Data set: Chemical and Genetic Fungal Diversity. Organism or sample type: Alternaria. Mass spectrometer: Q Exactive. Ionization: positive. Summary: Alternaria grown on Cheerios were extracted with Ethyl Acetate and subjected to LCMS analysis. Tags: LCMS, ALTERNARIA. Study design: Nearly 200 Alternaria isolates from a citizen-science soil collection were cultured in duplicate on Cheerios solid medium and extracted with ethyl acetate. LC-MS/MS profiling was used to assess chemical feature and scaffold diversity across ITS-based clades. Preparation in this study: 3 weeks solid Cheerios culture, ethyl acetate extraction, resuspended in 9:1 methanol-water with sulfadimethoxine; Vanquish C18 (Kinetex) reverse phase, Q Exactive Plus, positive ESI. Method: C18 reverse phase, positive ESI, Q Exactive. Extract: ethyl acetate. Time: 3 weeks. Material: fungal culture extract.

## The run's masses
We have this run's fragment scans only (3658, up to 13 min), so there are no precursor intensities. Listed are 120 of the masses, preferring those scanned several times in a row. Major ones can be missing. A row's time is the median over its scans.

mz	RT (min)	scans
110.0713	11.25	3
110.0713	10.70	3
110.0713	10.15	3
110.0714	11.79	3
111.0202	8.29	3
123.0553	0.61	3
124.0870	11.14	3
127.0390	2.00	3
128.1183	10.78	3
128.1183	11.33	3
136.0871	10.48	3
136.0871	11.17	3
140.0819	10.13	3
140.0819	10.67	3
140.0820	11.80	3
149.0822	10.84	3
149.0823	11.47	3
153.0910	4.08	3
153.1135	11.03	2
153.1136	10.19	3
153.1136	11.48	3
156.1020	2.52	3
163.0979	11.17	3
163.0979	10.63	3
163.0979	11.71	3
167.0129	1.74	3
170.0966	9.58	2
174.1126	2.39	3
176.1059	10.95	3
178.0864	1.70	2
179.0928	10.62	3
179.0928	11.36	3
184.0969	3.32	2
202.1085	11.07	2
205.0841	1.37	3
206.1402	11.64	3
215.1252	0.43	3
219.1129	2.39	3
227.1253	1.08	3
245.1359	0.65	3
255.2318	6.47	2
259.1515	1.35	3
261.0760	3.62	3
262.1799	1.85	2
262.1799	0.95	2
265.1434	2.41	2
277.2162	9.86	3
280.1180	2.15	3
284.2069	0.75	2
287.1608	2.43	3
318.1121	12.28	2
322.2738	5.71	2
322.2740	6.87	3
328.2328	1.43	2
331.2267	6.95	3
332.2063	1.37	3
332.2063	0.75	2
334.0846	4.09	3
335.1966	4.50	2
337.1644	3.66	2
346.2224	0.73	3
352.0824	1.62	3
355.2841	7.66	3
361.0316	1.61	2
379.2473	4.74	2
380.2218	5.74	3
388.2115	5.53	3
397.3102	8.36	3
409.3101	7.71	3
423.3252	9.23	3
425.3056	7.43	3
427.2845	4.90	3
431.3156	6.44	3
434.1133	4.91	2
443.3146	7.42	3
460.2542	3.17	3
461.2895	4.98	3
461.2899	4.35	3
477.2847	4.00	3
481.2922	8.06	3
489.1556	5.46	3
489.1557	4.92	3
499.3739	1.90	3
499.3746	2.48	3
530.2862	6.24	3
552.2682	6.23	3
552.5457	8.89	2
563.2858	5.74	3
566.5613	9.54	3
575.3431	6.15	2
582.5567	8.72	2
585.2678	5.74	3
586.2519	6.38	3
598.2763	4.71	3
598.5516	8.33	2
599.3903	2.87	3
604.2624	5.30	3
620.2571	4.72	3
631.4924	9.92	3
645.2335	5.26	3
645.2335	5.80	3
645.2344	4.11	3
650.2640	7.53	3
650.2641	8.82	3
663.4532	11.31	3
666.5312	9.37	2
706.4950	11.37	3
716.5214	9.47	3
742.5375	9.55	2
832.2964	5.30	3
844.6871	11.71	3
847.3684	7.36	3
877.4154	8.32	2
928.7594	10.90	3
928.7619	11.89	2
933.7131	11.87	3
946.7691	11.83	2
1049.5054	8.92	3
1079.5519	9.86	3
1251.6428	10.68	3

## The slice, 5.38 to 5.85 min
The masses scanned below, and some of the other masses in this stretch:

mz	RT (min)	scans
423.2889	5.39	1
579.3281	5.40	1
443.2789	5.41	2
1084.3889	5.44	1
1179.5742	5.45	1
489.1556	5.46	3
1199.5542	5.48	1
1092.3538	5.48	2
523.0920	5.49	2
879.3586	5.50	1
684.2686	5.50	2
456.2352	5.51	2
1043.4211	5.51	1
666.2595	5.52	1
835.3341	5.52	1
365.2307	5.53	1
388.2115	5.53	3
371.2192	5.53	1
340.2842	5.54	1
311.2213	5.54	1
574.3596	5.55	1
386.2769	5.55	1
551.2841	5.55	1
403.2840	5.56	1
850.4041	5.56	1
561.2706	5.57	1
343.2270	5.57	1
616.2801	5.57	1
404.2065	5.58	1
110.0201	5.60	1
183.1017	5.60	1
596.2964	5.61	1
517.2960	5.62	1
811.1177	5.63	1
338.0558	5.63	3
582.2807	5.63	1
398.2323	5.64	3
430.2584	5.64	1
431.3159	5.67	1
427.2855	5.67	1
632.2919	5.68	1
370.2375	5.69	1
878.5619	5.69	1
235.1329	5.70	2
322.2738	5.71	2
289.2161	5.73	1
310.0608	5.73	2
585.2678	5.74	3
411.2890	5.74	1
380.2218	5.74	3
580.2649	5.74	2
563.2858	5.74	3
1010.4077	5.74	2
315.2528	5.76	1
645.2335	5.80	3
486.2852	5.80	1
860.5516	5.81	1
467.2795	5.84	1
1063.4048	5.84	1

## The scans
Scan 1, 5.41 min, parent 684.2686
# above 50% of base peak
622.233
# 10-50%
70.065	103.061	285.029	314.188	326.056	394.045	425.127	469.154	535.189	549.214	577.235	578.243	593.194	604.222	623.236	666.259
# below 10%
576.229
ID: Mass differences fit H2O to 666.259. Small ions: 70.065 C4H8N+.

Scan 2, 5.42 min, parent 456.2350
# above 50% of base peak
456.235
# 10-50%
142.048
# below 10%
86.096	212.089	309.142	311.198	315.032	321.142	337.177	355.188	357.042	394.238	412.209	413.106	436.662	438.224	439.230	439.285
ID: Likely formula C24H35NO6 ([M+Na]+, ion C24H35NNaO6+). This scan alone may not settle the call.
Fragment ions: 86.096 = C5H12N+; 142.048 = C4H9NNaO3+; 212.089 = C8H15NNaO4+; 311.198 = C19H28NaO2+; 337.177 = C20H26NaO3+; 355.188 = C20H28NaO4+; 412.209 = C22H31NNaO5+; 438.224 = C24H33NNaO5+; 456.235 = C24H35NNaO6+ (precursor)

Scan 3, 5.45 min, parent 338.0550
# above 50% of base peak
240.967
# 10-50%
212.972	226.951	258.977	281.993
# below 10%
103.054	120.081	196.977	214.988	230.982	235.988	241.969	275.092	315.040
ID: Reads as inorganic or metal-containing ion.

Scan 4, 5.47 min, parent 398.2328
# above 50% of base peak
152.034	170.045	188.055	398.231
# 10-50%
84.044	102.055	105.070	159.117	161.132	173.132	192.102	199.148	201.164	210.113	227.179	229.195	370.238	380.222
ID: Likely formula C24H31NO4 ([M+H]+, ion C24H32NO4+). Likely class: Pyrrolines.
Fragment ions: 84.044 = C4H6NO+; 102.055 = C4H8NO2+; 105.070 = C8H9+; 152.034 = C7H6NO3+; 159.117 = C12H15+; 161.132 = C12H17+; 170.045 = C7H8NO4+; 173.132 = C13H17+; 192.102 = C11H14NO2+; 199.148 = C15H19+; 201.164 = C15H21+; 210.113 = C11H16NO3+; 227.179 = C17H23+; 229.195 = C17H25+; 370.238 = C23H32NO3+; 380.222 = C24H30NO3+; 398.231 = C24H32NO4+ (precursor)
Chance of each structure for C24H31NO4 [M+H]+: Altercrasin E, CC=CC1C=C2C=CC3CC(C)CCC3C2(C)C(=O)C12C(=O)NC(C(C)O)C2=O, p=0.15; CC=CC=CC1C=CC2CC(C)C=CC2C1(C)C(O)=C1C(=O)NC(C(C)O)C1=O (in silico), p=0.10; other, p=0.75

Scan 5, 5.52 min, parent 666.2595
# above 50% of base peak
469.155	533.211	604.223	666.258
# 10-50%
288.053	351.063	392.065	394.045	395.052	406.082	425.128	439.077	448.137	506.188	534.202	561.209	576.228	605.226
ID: No annotation.

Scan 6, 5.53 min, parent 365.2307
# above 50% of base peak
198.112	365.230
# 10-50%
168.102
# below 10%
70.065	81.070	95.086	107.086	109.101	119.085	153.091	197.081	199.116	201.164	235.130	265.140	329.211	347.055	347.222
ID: Small ions: 70.065 C4H8N+.

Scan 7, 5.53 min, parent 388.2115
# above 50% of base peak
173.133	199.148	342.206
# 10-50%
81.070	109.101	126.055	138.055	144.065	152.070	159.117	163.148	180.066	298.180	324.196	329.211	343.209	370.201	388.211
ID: Likely formula C22H29NO5 ([M+H]+, ion C22H30NO5+).
Fragment ions: 81.070 = C6H9+; 109.101 = C8H13+; 126.055 = C6H8NO2+; 138.055 = C7H8NO2+; 144.065 = C6H10NO3+; 152.070 = C8H10NO2+; 159.117 = C12H15+; 163.148 = C12H19+; 173.133 = C13H17+; 180.066 = C9H10NO3+; 199.148 = C15H19+; 298.180 = C19H24NO2+; 324.196 = C21H26NO2+; 329.211 = C21H29O3+; 342.206 = C21H28NO3+; 370.201 = C22H28NO4+; 388.211 = C22H30NO5+ (precursor)

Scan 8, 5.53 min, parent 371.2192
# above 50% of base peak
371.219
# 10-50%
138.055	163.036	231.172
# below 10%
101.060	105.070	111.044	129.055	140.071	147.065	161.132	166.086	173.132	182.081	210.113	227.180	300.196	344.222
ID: Likely formula C21H32O4 ([M+Na]+, ion C21H32NaO4+). This scan alone may not settle the call.
Fragment ions: 101.060 = C5H9O2+; 105.070 = C8H9+; 111.044 = C6H7O2+; 129.055 = C6H9O3+; 147.065 = C6H11O4+; 161.132 = C12H17+; 163.036 = C7H8NaO3+; 173.132 = C13H17+; 227.180 = C17H23+; 231.172 = C14H24NaO+; 371.219 = C21H32NaO4+ (precursor)

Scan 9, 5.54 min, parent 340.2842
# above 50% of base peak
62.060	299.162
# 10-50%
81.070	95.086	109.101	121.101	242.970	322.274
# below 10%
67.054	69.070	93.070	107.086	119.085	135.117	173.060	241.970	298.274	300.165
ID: Likely formula C20H37NO3 ([M+H]+, ion C20H38NO3+). Likely class: Organonitrogen compounds.
Fragment ions: 62.060 = C2H8NO+; 67.054 = C5H7+; 69.070 = C5H9+; 81.070 = C6H9+; 93.070 = C7H9+; 95.086 = C7H11+; 107.086 = C8H11+; 109.101 = C8H13+; 119.085 = C9H11+; 121.101 = C9H13+; 135.117 = C10H15+; 298.274 = C18H36NO2+; 322.274 = C20H36NO2+

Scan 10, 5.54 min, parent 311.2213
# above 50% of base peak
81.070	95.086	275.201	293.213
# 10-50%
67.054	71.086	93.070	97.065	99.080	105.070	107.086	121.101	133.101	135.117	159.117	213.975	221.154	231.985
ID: The ion is C18H31O4+.
Fragment ions: 67.054 = C5H7+; 71.086 = C5H11+; 81.070 = C6H9+; 93.070 = C7H9+; 95.086 = C7H11+; 97.065 = C6H9O+; 99.080 = C6H11O+; 105.070 = C8H9+; 107.086 = C8H11+; 121.101 = C9H13+; 133.101 = C10H13+; 135.117 = C10H15+; 159.117 = C12H15+; 221.154 = C14H21O2+; 275.201 = C18H27O2+

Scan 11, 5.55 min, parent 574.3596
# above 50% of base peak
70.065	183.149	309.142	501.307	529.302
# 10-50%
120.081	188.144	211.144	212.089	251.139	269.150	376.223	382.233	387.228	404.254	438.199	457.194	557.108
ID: Best ion formula, uncertain: C30H48N5O6+.
Fragment ions: 70.065 = C4H8N+; 120.081 = C8H10N+; 183.149 = C10H19N2O+; 188.144 = C13H18N+; 211.144 = C11H19N2O2+; 251.139 = C13H19N2O3+; 269.150 = C13H21N2O4+; 376.223 = C20H30N3O4+; 382.233 = C19H32N3O5+; 387.228 = C22H31N2O4+; 404.254 = C22H34N3O4+; 501.307 = C27H41N4O5+; 529.302 = C28H41N4O6+

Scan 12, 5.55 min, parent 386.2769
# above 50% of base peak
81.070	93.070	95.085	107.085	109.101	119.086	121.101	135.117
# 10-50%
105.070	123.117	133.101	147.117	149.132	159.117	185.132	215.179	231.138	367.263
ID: Likely formula C25H38O4 ([M+H-H2O]+, ion C25H37O3+). The selected precursor is its M+1 isotope peak.

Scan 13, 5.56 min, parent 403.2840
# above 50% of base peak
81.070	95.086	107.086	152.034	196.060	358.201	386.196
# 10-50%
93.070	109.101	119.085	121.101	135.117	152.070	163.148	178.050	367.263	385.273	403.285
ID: The ion is C25H39O4+.
Fragment ions: 81.070 = C6H9+; 93.070 = C7H9+; 95.086 = C7H11+; 107.086 = C8H11+; 109.101 = C8H13+; 119.085 = C9H11+; 121.101 = C9H13+; 135.117 = C10H15+; 163.148 = C12H19+; 367.263 = C25H35O2+; 385.273 = C25H37O3+; 403.285 = C25H39O4+ (precursor)

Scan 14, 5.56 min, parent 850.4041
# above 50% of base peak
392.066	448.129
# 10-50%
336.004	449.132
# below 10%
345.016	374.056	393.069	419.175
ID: Best ion formula, uncertain: C46H60NO14+. Another ion of the same compound would help confirm this.

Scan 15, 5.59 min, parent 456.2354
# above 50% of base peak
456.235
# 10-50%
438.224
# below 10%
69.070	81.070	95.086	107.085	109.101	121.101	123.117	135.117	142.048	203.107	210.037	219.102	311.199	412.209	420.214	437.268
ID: Likely formula C24H35NO6 ([M+Na]+, ion C24H35NNaO6+). This scan alone may not settle the call.
Fragment ions: 69.070 = C5H9+; 81.070 = C6H9+; 95.086 = C7H11+; 107.085 = C8H11+; 109.101 = C8H13+; 121.101 = C9H13+; 123.117 = C9H15+; 135.117 = C10H15+; 142.048 = C4H9NNaO3+; 203.107 = C13H15O2+; 210.037 = C7H9NNaO5+; 219.102 = C13H15O3+; 311.199 = C19H28NaO2+; 412.209 = C22H31NNaO5+; 438.224 = C24H33NNaO5+; 456.235 = C24H35NNaO6+ (precursor)

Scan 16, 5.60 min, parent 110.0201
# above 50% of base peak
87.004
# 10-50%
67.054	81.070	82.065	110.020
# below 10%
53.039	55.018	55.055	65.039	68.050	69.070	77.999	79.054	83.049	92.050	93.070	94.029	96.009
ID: Unassigned.

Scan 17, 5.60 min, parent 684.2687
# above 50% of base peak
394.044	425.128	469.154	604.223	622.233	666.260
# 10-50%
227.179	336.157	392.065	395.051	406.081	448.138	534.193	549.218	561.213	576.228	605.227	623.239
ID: Mass differences fit H2O to 666.260.

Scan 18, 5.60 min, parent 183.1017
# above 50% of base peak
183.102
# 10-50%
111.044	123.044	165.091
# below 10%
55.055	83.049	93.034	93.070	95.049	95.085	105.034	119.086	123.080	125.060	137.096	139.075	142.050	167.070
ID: Likely formula C10H14O3 ([M+H]+, ion C10H15O3+).
Fragment ions: 55.055 = C4H7+; 83.049 = C5H7O+; 93.034 = C6H5O+; 93.070 = C7H9+; 95.049 = C6H7O+; 95.085 = C7H11+; 105.034 = C7H5O+; 111.044 = C6H7O2+; 119.086 = C9H11+; 123.044 = C7H7O2+; 123.080 = C8H11O+; 125.060 = C7H9O2+; 137.096 = C9H13O+; 139.075 = C8H11O2+; 165.091 = C10H13O2+; 167.070 = C9H11O3+; 183.102 = C10H15O3+ (precursor)

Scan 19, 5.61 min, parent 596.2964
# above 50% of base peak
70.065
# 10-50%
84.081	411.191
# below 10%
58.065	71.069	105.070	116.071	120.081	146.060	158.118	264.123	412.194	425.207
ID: Best ion formula, uncertain: C30H43N3NaO8+. Another ion of the same compound would help confirm this.
Fragment ions: 70.065 = C4H8N+; 84.081 = C5H10N+; 116.071 = C5H10NO2+; 411.191 = C23H27N2O5+; 425.207 = C24H29N2O5+

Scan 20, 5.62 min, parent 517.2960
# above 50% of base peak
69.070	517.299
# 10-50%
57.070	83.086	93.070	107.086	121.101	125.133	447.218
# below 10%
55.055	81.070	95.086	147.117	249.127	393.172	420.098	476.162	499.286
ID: Small ions: 147.117 C11H15+, 125.133 C9H17+, 121.101 C9H13+, 107.086 C8H11+, 95.086 C7H11+, 93.070 C7H9+, 83.086 C6H11+, 81.070 C6H9+, 69.070 C5H9+, 57.070 C4H9+, 55.055 C4H7+. Ranked ion formulas (unconfirmed): C33H41O5+, score 0.48.

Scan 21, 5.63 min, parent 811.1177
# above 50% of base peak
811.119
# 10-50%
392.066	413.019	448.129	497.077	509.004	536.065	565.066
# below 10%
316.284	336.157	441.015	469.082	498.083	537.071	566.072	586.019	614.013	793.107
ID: Mass differences fit H2O to 793.107.

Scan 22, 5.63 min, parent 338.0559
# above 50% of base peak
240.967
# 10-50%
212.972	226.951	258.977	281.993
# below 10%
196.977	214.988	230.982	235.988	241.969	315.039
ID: Reads as inorganic or metal-containing ion.

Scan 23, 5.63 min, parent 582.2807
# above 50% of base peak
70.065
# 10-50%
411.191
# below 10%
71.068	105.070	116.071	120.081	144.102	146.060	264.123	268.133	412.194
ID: Best ion formula, uncertain: C31H40N3O8+. Another ion of the same compound would help confirm this.
Fragment ions: 70.065 = C4H8N+; 120.081 = C8H10N+; 411.191 = C23H27N2O5+

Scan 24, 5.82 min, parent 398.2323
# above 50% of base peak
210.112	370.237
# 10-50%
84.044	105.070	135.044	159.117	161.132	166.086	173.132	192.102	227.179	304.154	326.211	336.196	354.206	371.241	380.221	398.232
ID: Likely formula C24H31NO4 ([M+H]+, ion C24H32NO4+).
Fragment ions: 84.044 = C4H6NO+; 105.070 = C8H9+; 135.044 = C8H7O2+; 159.117 = C12H15+; 161.132 = C12H17+; 166.086 = C9H12NO2+; 173.132 = C13H17+; 192.102 = C11H14NO2+; 210.112 = C11H16NO3+; 227.179 = C17H23+; 304.154 = C17H22NO4+; 326.211 = C21H28NO2+; 336.196 = C22H26NO2+; 354.206 = C22H28NO3+; 370.237 = C23H32NO3+; 380.221 = C24H30NO3+; 398.232 = C24H32NO4+ (precursor)
Chance of each structure for C24H31NO4 [M+H]+: Altercrasin E, CC=CC1C=C2C=CC3CC(C)CCC3C2(C)C(=O)C12C(=O)NC(C(C)O)C2=O, p=0.10; CC=CC=CC1C=CC2CC(C)C=CC2C1(C)C(O)=C1C(=O)NC(C(C)O)C1=O (in silico), p=0.10; other, p=0.80

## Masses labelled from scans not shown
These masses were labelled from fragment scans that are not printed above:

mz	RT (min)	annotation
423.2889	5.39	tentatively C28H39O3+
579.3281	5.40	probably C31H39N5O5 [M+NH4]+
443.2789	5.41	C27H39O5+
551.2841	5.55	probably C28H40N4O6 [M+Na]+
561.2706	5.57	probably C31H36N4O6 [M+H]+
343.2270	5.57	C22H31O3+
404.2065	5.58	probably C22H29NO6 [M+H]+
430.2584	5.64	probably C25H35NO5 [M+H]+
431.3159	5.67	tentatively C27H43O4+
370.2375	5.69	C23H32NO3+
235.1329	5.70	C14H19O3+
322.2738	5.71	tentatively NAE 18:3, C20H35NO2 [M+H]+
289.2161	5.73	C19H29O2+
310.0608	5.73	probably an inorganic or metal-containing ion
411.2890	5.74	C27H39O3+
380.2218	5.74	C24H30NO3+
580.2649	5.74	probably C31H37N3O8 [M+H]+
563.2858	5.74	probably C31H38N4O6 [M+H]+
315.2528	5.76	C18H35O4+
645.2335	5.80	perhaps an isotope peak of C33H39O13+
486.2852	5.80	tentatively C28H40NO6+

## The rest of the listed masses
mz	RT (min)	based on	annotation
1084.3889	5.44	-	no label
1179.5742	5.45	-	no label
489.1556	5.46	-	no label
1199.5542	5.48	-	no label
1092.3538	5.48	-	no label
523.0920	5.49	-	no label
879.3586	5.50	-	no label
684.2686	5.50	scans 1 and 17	no label
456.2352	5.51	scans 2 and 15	probably C24H35NO6 [M+Na]+
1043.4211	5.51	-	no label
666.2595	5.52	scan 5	no label
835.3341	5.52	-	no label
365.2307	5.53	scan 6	no label
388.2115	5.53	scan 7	probably C22H29NO5 [M+H]+
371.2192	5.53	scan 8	probably C21H32O4 [M+Na]+
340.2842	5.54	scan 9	probably C20H37NO3 [M+H]+
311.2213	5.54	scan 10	C18H31O4+
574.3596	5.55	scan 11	tentatively C30H48N5O6+
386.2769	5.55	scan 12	perhaps an isotope peak of C25H37O3+
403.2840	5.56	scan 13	C25H39O4+
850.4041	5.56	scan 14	tentatively C46H60NO14+
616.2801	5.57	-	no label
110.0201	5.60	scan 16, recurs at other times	no label (perhaps background, or a peak's tail)
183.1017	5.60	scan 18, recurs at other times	probably C10H14O3 [M+H]+ (perhaps background, or a peak's tail)
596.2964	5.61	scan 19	tentatively C30H43N3NaO8+
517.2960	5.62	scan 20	no label
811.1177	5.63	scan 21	no label
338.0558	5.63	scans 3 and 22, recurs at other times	probably an inorganic or metal-containing ion (perhaps background, or a peak's tail)
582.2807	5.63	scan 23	tentatively C31H40N3O8+
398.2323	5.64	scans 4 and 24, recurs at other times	probably C24H31NO4 [M+H]+ (perhaps background, or a peak's tail)
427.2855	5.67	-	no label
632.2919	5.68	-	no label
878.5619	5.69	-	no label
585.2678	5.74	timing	probably [M+Na]+ of the molecule that gives 563.2858 (C31H38N4O6)
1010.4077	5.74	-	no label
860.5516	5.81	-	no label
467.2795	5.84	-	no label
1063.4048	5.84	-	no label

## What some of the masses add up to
- At 5.74 min, 2 masses probably come from one molecule, C31H38N4O6: 563.2858 [M+H]+ and 585.2678 [M+Na]+.